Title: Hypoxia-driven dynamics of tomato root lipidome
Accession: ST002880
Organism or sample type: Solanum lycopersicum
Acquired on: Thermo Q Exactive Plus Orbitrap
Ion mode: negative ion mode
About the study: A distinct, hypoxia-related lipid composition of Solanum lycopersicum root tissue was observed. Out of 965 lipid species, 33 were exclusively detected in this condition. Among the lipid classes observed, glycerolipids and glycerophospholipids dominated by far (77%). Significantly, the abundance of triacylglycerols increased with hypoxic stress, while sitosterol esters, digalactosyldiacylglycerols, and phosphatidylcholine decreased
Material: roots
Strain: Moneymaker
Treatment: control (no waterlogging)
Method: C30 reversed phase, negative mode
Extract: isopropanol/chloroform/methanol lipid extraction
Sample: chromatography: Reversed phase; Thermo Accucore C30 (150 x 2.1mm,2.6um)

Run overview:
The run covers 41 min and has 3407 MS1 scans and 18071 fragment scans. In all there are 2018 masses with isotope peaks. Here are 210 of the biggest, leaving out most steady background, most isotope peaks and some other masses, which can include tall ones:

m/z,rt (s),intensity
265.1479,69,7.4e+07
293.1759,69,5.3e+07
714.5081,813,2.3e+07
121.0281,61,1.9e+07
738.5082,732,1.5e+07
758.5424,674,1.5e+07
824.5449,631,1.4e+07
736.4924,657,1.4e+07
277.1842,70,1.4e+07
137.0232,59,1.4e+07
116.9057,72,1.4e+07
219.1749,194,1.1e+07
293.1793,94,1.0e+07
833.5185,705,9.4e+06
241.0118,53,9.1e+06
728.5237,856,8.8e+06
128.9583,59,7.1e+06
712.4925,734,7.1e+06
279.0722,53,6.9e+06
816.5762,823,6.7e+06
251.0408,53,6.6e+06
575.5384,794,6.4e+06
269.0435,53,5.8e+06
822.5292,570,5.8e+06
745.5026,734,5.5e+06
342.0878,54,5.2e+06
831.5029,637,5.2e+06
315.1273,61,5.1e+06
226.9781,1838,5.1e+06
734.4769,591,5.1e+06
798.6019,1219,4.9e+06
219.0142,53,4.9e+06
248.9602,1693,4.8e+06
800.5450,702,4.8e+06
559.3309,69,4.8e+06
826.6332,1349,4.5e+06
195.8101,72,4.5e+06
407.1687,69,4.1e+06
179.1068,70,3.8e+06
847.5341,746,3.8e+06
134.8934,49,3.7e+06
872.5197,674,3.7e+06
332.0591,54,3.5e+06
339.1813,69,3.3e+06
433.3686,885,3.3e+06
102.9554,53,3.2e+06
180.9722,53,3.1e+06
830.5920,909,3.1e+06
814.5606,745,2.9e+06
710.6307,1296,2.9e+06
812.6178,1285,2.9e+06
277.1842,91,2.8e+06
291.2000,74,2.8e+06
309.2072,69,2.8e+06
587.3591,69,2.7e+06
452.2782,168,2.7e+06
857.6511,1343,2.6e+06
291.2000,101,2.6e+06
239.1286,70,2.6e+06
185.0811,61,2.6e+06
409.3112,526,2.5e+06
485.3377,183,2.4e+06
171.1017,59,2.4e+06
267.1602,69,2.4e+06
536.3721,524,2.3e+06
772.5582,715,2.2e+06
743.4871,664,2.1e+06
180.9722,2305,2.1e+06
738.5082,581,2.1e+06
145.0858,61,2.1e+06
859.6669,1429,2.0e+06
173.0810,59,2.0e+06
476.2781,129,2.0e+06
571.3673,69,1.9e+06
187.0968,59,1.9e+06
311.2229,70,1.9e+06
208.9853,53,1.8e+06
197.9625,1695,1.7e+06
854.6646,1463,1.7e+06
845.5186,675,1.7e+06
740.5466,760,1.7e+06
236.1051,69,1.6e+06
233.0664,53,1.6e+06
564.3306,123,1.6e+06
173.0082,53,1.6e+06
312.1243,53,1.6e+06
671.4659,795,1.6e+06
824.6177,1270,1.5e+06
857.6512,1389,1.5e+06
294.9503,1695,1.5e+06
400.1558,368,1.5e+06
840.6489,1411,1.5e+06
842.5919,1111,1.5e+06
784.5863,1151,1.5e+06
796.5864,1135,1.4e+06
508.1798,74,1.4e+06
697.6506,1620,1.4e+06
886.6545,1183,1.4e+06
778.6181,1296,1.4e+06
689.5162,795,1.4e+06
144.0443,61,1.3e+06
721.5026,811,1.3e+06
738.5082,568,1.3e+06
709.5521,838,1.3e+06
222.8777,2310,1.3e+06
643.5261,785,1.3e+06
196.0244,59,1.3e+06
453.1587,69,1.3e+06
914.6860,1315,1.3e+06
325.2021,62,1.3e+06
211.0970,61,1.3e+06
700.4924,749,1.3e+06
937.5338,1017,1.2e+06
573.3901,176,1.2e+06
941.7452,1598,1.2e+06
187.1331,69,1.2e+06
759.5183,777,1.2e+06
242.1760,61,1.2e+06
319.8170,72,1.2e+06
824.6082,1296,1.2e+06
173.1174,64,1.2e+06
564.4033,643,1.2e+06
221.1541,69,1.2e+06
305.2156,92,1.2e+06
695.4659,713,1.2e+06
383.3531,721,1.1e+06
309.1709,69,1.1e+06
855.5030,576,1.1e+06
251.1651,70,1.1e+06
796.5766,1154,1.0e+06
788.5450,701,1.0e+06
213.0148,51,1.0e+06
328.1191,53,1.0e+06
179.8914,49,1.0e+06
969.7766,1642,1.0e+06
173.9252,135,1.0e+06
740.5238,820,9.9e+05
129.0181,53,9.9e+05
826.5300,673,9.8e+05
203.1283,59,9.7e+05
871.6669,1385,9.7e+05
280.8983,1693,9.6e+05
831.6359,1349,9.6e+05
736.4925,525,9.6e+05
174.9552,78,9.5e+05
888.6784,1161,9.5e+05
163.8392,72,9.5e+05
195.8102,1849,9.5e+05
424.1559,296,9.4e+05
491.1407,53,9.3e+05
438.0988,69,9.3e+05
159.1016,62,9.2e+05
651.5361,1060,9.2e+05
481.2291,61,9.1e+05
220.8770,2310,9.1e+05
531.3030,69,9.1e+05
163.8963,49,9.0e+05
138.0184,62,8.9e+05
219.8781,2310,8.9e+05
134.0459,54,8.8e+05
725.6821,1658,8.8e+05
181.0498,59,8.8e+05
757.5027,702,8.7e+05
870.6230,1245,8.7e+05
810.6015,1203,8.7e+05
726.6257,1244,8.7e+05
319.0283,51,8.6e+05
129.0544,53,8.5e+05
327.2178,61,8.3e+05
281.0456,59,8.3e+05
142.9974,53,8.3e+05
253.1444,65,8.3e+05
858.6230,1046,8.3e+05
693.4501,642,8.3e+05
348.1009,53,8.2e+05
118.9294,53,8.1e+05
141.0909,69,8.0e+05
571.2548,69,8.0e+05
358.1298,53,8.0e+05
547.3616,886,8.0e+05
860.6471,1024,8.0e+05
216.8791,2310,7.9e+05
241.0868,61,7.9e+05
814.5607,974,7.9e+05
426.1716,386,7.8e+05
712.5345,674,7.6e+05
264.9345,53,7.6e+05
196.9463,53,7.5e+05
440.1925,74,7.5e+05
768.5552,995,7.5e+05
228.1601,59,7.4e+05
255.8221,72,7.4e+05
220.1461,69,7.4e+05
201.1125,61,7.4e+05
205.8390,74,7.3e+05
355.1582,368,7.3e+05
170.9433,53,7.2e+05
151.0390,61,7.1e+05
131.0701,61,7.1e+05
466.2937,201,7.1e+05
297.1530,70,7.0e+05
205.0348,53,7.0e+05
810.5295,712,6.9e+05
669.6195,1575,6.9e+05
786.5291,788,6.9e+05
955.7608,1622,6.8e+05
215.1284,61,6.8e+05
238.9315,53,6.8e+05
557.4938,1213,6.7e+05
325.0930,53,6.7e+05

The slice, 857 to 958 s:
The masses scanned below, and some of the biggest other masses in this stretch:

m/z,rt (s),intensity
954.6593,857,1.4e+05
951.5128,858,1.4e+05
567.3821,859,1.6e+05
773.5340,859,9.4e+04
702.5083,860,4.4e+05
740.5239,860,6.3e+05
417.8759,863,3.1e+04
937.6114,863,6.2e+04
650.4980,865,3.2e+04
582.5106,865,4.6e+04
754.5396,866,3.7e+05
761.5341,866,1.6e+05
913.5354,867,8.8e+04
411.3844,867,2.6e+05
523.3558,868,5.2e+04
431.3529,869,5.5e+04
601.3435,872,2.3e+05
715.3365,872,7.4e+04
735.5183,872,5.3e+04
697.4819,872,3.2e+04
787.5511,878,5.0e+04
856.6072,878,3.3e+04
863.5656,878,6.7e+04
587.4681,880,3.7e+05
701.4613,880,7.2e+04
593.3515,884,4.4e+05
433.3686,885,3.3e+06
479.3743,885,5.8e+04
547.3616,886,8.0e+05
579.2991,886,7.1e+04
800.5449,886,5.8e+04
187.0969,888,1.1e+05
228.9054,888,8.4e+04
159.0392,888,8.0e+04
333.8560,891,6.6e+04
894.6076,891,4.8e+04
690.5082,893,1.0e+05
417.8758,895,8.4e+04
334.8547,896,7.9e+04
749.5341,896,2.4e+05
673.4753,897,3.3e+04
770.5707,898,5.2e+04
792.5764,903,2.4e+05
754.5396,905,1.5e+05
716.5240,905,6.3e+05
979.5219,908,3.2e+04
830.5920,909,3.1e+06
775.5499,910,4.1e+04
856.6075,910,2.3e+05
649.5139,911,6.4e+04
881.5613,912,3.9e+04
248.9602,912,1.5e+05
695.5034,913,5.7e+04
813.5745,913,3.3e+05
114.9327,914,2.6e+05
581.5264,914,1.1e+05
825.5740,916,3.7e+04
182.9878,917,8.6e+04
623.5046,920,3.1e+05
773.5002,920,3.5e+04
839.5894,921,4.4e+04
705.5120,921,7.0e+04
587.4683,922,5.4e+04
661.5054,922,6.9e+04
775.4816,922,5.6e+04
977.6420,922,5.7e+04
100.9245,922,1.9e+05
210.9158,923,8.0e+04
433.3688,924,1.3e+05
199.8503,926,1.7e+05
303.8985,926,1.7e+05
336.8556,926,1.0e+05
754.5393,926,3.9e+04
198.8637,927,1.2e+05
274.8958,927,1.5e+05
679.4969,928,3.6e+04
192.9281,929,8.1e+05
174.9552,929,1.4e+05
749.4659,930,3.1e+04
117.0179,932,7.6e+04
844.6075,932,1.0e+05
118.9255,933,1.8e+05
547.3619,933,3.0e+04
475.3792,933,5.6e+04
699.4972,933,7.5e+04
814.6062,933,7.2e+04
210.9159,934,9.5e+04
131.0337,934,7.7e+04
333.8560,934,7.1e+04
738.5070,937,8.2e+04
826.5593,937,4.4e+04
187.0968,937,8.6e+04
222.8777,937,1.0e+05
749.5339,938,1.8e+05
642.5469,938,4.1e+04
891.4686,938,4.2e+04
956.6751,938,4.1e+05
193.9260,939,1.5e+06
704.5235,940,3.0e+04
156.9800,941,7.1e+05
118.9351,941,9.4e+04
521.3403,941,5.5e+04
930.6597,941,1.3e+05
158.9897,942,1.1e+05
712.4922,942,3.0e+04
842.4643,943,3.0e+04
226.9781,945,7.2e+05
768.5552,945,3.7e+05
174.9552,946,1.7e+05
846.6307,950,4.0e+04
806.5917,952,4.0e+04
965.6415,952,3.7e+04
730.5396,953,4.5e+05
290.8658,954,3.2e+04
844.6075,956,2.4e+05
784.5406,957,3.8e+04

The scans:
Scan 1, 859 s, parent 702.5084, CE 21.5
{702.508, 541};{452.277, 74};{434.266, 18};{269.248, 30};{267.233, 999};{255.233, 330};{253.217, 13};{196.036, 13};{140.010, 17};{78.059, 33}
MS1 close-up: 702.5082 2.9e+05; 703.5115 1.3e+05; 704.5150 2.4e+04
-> Fragments: 452.277 C21H43NO7P-, 267.233 C17H31O2-, 255.233 C16H31O2-. Level 3: PE 16:0_17:1 | C38H74NO8P | [M-H]-. Chain lengths come from the fragments; sn-positions and double-bond positions are open.

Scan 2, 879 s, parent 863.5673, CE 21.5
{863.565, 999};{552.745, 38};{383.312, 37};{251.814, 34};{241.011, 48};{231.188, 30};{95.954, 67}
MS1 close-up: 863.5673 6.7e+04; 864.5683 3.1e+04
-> Best ion formula, uncertain: C45H84O13P-. A better scan would help confirm this.

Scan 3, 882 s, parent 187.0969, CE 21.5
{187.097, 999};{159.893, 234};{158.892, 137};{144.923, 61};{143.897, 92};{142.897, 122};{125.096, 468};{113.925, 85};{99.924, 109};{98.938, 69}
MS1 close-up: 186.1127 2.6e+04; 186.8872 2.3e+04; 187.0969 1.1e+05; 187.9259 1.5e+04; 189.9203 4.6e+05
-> Best ion formula, uncertain: C9H15O4-. May be an in-source fragment.

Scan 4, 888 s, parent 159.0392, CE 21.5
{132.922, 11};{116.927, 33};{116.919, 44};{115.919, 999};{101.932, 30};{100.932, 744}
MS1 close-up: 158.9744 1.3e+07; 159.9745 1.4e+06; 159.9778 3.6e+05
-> Likely inorganic or metal-containing ion. (p = 0.80) The spectrum may be mixed.

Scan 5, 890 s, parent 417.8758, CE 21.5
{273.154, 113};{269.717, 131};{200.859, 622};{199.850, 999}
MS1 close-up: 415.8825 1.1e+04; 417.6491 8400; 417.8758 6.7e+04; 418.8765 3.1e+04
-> Likely inorganic or metal-containing ion. (p = 0.65)

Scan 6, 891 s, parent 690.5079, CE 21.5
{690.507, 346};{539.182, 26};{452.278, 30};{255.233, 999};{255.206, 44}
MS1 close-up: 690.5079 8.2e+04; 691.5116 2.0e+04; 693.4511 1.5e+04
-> Likely formula C37H74NO8P ([M-H]-, ion C37H73NO8P-). (p = 0.99) Likely class: Glycerophospholipids.

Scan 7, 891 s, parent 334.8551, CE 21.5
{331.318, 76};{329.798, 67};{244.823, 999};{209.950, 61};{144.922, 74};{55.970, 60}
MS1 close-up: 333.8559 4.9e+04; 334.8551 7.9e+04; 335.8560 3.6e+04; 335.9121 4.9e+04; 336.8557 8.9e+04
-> Likely inorganic or metal-containing ion. (p = 0.65)

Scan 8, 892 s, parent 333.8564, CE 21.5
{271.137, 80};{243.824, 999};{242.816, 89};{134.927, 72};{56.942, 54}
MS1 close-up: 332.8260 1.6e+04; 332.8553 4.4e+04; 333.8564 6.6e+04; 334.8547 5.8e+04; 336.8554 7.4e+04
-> Likely inorganic or metal-containing ion. (p = 0.65)

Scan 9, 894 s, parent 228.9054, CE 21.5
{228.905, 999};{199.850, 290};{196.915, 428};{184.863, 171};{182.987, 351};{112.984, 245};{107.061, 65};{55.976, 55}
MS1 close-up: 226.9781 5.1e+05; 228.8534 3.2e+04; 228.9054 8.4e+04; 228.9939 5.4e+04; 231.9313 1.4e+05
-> Likely inorganic or metal-containing ion. (p = 0.80) The spectrum may be mixed.

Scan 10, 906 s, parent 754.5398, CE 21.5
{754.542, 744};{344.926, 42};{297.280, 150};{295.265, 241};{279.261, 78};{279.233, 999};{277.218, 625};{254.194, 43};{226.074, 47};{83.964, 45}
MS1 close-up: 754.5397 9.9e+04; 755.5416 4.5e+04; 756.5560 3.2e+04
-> Assigned ions: 297.280 C19H37O2-, 295.265 C19H35O2-, 279.233 C18H31O2-, 277.218 C18H29O2-. Likely formula C42H78NO8P ([M-H]-, ion C42H77NO8P-). (p = 0.98) Likely class: Glycerophospholipids.

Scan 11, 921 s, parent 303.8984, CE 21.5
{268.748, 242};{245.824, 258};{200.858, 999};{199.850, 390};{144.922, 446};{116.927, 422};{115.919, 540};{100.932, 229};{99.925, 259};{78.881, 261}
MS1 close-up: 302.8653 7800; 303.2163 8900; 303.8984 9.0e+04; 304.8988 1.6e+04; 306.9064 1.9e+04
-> Likely inorganic or metal-containing ion. (p = 0.80)

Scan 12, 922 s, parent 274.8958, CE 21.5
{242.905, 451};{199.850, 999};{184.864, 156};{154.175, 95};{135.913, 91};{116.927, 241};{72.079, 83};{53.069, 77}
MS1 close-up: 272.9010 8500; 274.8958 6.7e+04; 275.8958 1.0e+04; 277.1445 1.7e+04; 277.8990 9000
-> Likely inorganic or metal-containing ion. (p = 0.80)

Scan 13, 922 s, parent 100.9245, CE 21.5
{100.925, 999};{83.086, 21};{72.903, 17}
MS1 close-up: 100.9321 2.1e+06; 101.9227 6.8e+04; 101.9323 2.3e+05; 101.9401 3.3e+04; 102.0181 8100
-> Likely inorganic or metal-containing ion. A better scan would help confirm this. (p = 0.78) The spectrum may be mixed.

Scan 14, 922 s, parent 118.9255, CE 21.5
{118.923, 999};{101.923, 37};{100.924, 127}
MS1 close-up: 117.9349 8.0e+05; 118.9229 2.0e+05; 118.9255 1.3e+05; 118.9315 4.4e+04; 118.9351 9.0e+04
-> Likely inorganic or metal-containing ion. A better scan would help confirm this. (p = 0.78) The spectrum may be mixed.

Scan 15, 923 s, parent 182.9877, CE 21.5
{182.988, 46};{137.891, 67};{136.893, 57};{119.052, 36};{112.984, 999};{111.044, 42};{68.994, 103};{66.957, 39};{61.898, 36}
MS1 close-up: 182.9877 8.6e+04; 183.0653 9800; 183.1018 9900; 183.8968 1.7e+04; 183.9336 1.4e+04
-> Likely inorganic or metal-containing ion. (p = 0.80)

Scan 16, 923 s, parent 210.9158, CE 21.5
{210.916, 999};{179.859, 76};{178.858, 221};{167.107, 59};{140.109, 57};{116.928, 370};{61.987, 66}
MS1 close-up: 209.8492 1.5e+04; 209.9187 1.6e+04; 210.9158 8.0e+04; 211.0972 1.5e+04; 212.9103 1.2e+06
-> Likely inorganic or metal-containing ion. (p = 0.80)

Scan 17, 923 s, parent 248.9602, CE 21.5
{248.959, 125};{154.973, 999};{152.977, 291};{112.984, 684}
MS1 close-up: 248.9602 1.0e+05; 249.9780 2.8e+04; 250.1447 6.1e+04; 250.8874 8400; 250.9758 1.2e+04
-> Likely inorganic or metal-containing ion. (p = 0.80)

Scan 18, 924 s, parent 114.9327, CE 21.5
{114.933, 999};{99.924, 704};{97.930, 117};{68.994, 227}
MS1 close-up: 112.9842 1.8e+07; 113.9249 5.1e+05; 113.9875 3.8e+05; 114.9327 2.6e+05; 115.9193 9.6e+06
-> Likely inorganic or metal-containing ion. A better scan would help confirm this. (p = 0.78)

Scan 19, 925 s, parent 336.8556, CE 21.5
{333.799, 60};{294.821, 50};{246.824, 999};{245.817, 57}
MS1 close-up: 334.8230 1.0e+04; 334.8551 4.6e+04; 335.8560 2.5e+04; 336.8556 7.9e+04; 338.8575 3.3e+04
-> Likely inorganic or metal-containing ion. (p = 0.65)

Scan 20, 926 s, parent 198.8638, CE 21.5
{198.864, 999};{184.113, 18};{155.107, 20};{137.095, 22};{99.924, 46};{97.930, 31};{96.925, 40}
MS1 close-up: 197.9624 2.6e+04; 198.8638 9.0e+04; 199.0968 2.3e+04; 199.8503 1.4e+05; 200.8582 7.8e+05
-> Likely inorganic or metal-containing ion. (p = 0.80)

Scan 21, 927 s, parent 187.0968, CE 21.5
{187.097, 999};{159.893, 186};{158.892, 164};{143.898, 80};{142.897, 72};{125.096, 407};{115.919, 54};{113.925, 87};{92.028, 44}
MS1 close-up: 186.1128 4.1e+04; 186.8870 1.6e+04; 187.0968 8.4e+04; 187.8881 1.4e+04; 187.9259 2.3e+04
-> Likely inorganic or metal-containing ion. A better scan would help confirm this. (p = 0.78)

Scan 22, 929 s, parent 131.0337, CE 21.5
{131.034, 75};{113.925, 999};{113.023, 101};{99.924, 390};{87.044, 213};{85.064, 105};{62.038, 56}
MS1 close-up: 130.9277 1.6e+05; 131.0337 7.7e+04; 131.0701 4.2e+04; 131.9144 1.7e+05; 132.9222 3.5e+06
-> Formula: undetermined. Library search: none. The spectrum may be mixed.

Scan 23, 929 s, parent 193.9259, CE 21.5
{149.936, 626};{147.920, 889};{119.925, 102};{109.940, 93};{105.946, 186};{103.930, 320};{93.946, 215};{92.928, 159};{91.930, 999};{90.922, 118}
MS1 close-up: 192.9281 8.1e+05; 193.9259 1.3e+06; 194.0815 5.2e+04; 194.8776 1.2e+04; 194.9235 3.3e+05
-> Likely inorganic or metal-containing ion. (p = 0.80)

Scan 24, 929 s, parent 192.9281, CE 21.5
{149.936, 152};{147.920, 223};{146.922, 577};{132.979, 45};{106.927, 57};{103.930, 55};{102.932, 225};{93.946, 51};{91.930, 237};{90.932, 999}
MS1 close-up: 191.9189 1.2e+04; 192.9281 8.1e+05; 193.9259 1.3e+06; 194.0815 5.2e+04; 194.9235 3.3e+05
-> Likely inorganic or metal-containing ion. (p = 0.80)

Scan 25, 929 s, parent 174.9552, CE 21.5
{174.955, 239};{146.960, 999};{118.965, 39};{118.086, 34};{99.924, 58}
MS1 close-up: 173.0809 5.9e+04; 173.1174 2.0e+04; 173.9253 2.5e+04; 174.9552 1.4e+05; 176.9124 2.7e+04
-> Likely inorganic or metal-containing ion. (p = 0.80)

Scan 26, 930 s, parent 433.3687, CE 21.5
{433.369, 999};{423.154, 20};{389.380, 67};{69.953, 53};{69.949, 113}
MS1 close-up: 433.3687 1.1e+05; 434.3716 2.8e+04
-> Likely formula C28H50O3 ([M-H]-, ion C28H49O3-).

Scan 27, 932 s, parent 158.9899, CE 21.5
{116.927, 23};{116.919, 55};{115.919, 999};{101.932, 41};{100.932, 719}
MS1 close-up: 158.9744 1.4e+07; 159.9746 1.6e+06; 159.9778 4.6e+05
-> Likely inorganic or metal-containing ion. (p = 0.80) The spectrum may be mixed.

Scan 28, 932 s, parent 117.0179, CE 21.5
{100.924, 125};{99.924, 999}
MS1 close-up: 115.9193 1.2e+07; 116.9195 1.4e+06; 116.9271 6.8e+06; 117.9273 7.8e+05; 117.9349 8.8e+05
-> Likely inorganic or metal-containing ion. A better scan would help confirm this. (p = 0.78) The spectrum may be mixed.

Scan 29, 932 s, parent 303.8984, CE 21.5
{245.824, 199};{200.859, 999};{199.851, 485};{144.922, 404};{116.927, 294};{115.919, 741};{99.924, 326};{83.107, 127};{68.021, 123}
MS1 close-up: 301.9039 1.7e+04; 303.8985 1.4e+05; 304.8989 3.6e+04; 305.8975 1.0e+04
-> Likely inorganic or metal-containing ion. (p = 0.80)

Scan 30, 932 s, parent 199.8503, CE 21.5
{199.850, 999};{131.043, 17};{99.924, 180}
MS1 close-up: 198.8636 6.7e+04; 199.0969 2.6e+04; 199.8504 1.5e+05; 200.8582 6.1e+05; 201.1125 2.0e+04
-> Likely inorganic or metal-containing ion. A better scan would help confirm this. (p = 0.78)

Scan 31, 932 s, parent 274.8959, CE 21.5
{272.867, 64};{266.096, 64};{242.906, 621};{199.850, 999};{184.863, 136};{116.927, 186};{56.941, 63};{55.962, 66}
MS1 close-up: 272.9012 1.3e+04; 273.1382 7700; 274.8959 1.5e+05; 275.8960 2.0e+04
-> Likely inorganic or metal-containing ion. (p = 0.80)

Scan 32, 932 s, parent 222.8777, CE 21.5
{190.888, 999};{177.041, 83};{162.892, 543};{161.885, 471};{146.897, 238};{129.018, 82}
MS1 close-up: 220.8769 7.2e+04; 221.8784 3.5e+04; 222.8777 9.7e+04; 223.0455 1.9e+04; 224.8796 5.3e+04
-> Likely inorganic or metal-containing ion. (p = 0.80)

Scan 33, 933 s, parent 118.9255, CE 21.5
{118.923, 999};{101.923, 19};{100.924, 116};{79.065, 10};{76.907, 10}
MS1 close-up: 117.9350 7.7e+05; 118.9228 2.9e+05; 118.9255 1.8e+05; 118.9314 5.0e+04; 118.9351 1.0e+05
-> Likely inorganic or metal-containing ion. (p = 0.65) The spectrum may be mixed.

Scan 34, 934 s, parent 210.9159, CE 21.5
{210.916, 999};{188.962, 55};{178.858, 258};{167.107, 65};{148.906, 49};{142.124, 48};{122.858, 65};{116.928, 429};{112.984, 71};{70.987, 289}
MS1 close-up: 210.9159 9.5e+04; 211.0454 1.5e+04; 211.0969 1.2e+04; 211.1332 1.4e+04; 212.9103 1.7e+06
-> Likely inorganic or metal-containing ion. (p = 0.80)

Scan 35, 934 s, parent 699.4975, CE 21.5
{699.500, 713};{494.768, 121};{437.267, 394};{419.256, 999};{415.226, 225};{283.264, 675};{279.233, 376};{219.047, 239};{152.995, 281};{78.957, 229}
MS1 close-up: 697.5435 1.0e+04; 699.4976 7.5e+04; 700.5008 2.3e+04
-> Fragment formulas: 437.267 C21H42O7P-, 419.256 C21H40O6P-, 415.226 C21H36O6P-, 283.264 C18H35O2-, 279.233 C18H31O2-, 152.995 C3H6O5P-. [M-H]- of PA 18:0_18:2, C39H73O8P (rule-based lipid annotation).

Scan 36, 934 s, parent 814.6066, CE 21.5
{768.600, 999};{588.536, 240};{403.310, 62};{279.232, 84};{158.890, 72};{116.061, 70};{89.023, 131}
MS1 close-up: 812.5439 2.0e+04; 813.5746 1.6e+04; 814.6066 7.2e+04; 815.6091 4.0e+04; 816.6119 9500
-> Assigned product ions: 768.600 C44H82NO9-, 588.536 C38H70NO3-. Composition C45H84NO11-; not identified further. (p = 1.00) Likely class: Sphingolipids.

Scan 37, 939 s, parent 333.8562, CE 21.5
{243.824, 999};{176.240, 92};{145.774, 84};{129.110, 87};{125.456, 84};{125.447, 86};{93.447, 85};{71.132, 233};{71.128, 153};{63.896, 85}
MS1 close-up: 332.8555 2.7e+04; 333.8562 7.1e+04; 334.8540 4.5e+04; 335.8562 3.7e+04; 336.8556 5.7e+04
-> Likely inorganic or metal-containing ion. A better scan would help confirm this. (p = 0.78)

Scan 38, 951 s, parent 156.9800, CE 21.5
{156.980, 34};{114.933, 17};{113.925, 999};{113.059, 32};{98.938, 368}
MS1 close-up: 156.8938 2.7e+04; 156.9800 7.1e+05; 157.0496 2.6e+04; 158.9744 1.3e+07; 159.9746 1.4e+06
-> Likely inorganic or metal-containing ion. (p = 0.80)

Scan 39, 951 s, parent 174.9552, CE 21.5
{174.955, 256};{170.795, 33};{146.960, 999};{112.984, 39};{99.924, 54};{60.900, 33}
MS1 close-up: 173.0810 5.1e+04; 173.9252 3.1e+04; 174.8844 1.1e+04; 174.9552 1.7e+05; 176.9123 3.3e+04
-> Mass differences fit CO to 146.960. Best ion formula, uncertain: C4ClN2O4-. (p = 0.63).
Ranked candidates for C4HClN2O4 [M-H]-:
  1-chloro-1,3-diazinane-2,4,5,6-tetrone, O=C1NC(=O)N(Cl)C(=O)C1=O: 0.13
  O=C1NC(=O)C(=O)N(Cl)C1=O (in silico): 0.09
  not listed: 0.78

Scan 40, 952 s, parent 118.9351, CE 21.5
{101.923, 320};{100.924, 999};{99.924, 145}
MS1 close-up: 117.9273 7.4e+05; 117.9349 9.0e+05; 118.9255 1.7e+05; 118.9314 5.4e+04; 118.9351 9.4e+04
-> Likely inorganic or metal-containing ion. A better scan would help confirm this. (p = 0.78) The spectrum may be mixed.

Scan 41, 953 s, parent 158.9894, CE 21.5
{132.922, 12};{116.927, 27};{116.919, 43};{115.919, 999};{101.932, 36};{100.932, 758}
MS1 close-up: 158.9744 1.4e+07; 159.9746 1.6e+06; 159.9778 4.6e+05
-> Likely inorganic or metal-containing ion. (p = 0.80) The spectrum may be mixed.

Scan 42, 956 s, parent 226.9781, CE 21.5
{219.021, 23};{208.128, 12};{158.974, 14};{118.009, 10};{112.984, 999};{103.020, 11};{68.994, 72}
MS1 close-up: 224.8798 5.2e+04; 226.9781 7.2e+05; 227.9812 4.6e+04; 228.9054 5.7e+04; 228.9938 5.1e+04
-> Likely inorganic or metal-containing ion. A better scan would help confirm this. (p = 0.78)

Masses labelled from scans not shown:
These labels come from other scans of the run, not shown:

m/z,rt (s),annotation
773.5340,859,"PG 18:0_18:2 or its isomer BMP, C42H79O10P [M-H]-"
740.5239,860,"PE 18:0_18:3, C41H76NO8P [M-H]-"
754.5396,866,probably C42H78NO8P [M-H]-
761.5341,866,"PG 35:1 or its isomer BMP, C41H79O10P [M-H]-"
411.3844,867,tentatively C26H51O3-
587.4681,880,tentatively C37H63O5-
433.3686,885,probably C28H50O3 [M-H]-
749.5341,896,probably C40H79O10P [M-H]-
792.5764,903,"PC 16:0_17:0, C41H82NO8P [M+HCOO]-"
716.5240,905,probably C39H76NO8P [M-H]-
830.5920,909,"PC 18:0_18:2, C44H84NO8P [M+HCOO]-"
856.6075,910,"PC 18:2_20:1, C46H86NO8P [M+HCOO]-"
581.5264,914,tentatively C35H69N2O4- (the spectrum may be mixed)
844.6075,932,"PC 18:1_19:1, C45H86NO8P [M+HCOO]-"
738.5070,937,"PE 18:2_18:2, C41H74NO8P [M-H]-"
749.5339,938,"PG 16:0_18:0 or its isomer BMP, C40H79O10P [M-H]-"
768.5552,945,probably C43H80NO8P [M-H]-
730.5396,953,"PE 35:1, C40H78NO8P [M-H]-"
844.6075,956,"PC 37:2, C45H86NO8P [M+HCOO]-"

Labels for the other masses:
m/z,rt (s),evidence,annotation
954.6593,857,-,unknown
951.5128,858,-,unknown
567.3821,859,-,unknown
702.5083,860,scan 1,"PE 16:0_17:1, C38H74NO8P [M-H]-"
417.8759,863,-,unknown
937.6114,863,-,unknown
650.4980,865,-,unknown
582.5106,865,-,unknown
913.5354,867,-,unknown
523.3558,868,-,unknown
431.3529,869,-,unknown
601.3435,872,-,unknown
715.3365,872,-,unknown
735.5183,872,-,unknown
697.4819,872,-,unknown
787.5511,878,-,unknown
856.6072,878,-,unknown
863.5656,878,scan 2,tentatively C45H84O13P-
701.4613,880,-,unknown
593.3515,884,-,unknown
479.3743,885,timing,probably [M+HCOO]- of the molecule that gives 433.3686 (C28H50O3)
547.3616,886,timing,probably [M+CF3COO]- of the molecule that gives 433.3686 (C28H50O3)
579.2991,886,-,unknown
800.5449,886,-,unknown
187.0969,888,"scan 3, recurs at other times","tentatively C9H15O4- (perhaps background, or a peak's tail)"
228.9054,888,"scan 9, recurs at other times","probably an inorganic or metal-containing ion (perhaps background, or a peak's tail)"
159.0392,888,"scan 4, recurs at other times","probably an inorganic or metal-containing ion (perhaps background, or a peak's tail)"
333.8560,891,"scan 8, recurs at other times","probably an inorganic or metal-containing ion (perhaps background, or a peak's tail)"
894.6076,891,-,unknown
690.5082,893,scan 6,probably C37H74NO8P [M-H]-
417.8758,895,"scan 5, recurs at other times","probably an inorganic or metal-containing ion (perhaps background, or a peak's tail)"
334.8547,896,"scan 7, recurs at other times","probably an inorganic or metal-containing ion (perhaps background, or a peak's tail)"
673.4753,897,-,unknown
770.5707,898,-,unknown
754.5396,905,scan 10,probably C42H78NO8P [M-H]-
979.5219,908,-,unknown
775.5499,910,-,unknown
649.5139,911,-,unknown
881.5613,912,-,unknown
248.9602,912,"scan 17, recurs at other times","probably an inorganic or metal-containing ion (perhaps background, or a peak's tail)"
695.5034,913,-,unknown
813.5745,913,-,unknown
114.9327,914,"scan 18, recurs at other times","probably an inorganic or metal-containing ion (perhaps background, or a peak's tail)"
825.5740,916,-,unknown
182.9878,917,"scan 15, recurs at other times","probably an inorganic or metal-containing ion (perhaps background, or a peak's tail)"
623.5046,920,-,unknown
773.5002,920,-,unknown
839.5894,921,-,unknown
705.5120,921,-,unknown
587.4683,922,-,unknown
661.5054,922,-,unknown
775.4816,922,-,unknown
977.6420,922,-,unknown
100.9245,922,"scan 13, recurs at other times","probably an inorganic or metal-containing ion (perhaps background, or a peak's tail)"
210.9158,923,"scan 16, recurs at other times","probably an inorganic or metal-containing ion (perhaps background, or a peak's tail)"
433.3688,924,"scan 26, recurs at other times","probably C28H50O3 [M-H]- (perhaps background, or a peak's tail)"
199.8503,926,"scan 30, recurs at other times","probably an inorganic or metal-containing ion (perhaps background, or a peak's tail)"
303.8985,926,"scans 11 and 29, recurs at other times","probably an inorganic or metal-containing ion (perhaps background, or a peak's tail)"
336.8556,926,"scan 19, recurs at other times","probably an inorganic or metal-containing ion (perhaps background, or a peak's tail)"
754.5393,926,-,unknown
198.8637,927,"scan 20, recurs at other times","probably an inorganic or metal-containing ion (perhaps background, or a peak's tail)"
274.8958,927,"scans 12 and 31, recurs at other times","probably an inorganic or metal-containing ion (perhaps background, or a peak's tail)"
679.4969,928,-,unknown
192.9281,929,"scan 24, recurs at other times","probably an inorganic or metal-containing ion (perhaps background, or a peak's tail)"
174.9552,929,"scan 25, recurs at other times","probably an inorganic or metal-containing ion (perhaps background, or a peak's tail)"
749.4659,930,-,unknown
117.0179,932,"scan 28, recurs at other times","probably an inorganic or metal-containing ion (perhaps background, or a peak's tail)"
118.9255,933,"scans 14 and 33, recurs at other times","probably an inorganic or metal-containing ion (perhaps background, or a peak's tail)"
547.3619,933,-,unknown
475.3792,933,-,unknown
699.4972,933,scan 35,"PA 18:0_18:2, C39H73O8P [M-H]-"
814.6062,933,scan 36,C45H84NO11-
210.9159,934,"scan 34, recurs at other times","probably an inorganic or metal-containing ion (perhaps background, or a peak's tail)"
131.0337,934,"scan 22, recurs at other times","unknown (perhaps background, or a peak's tail)"
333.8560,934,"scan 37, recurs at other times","probably an inorganic or metal-containing ion (perhaps background, or a peak's tail)"
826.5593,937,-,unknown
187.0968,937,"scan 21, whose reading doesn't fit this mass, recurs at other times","unknown (perhaps background, or a peak's tail)"
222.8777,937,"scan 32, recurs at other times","probably an inorganic or metal-containing ion (perhaps background, or a peak's tail)"
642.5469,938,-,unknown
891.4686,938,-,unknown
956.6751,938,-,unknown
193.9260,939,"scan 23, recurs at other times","probably an inorganic or metal-containing ion (perhaps background, or a peak's tail)"
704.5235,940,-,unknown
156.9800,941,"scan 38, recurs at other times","probably an inorganic or metal-containing ion (perhaps background, or a peak's tail)"
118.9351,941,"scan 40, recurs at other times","probably an inorganic or metal-containing ion (perhaps background, or a peak's tail)"
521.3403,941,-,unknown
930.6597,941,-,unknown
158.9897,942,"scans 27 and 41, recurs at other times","probably an inorganic or metal-containing ion (perhaps background, or a peak's tail)"
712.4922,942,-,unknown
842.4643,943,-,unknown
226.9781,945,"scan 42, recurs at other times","probably an inorganic or metal-containing ion (perhaps background, or a peak's tail)"
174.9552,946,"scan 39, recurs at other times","tentatively C4ClN2O4- (perhaps background, or a peak's tail)"
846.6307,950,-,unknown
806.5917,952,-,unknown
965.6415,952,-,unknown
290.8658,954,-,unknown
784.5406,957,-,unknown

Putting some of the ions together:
- At 885 s, 3 masses probably come from one molecule, C28H50O3: 433.3686 [M-H]-, 479.3743 [M+HCOO]- and 547.3616 [M+CF3COO]-.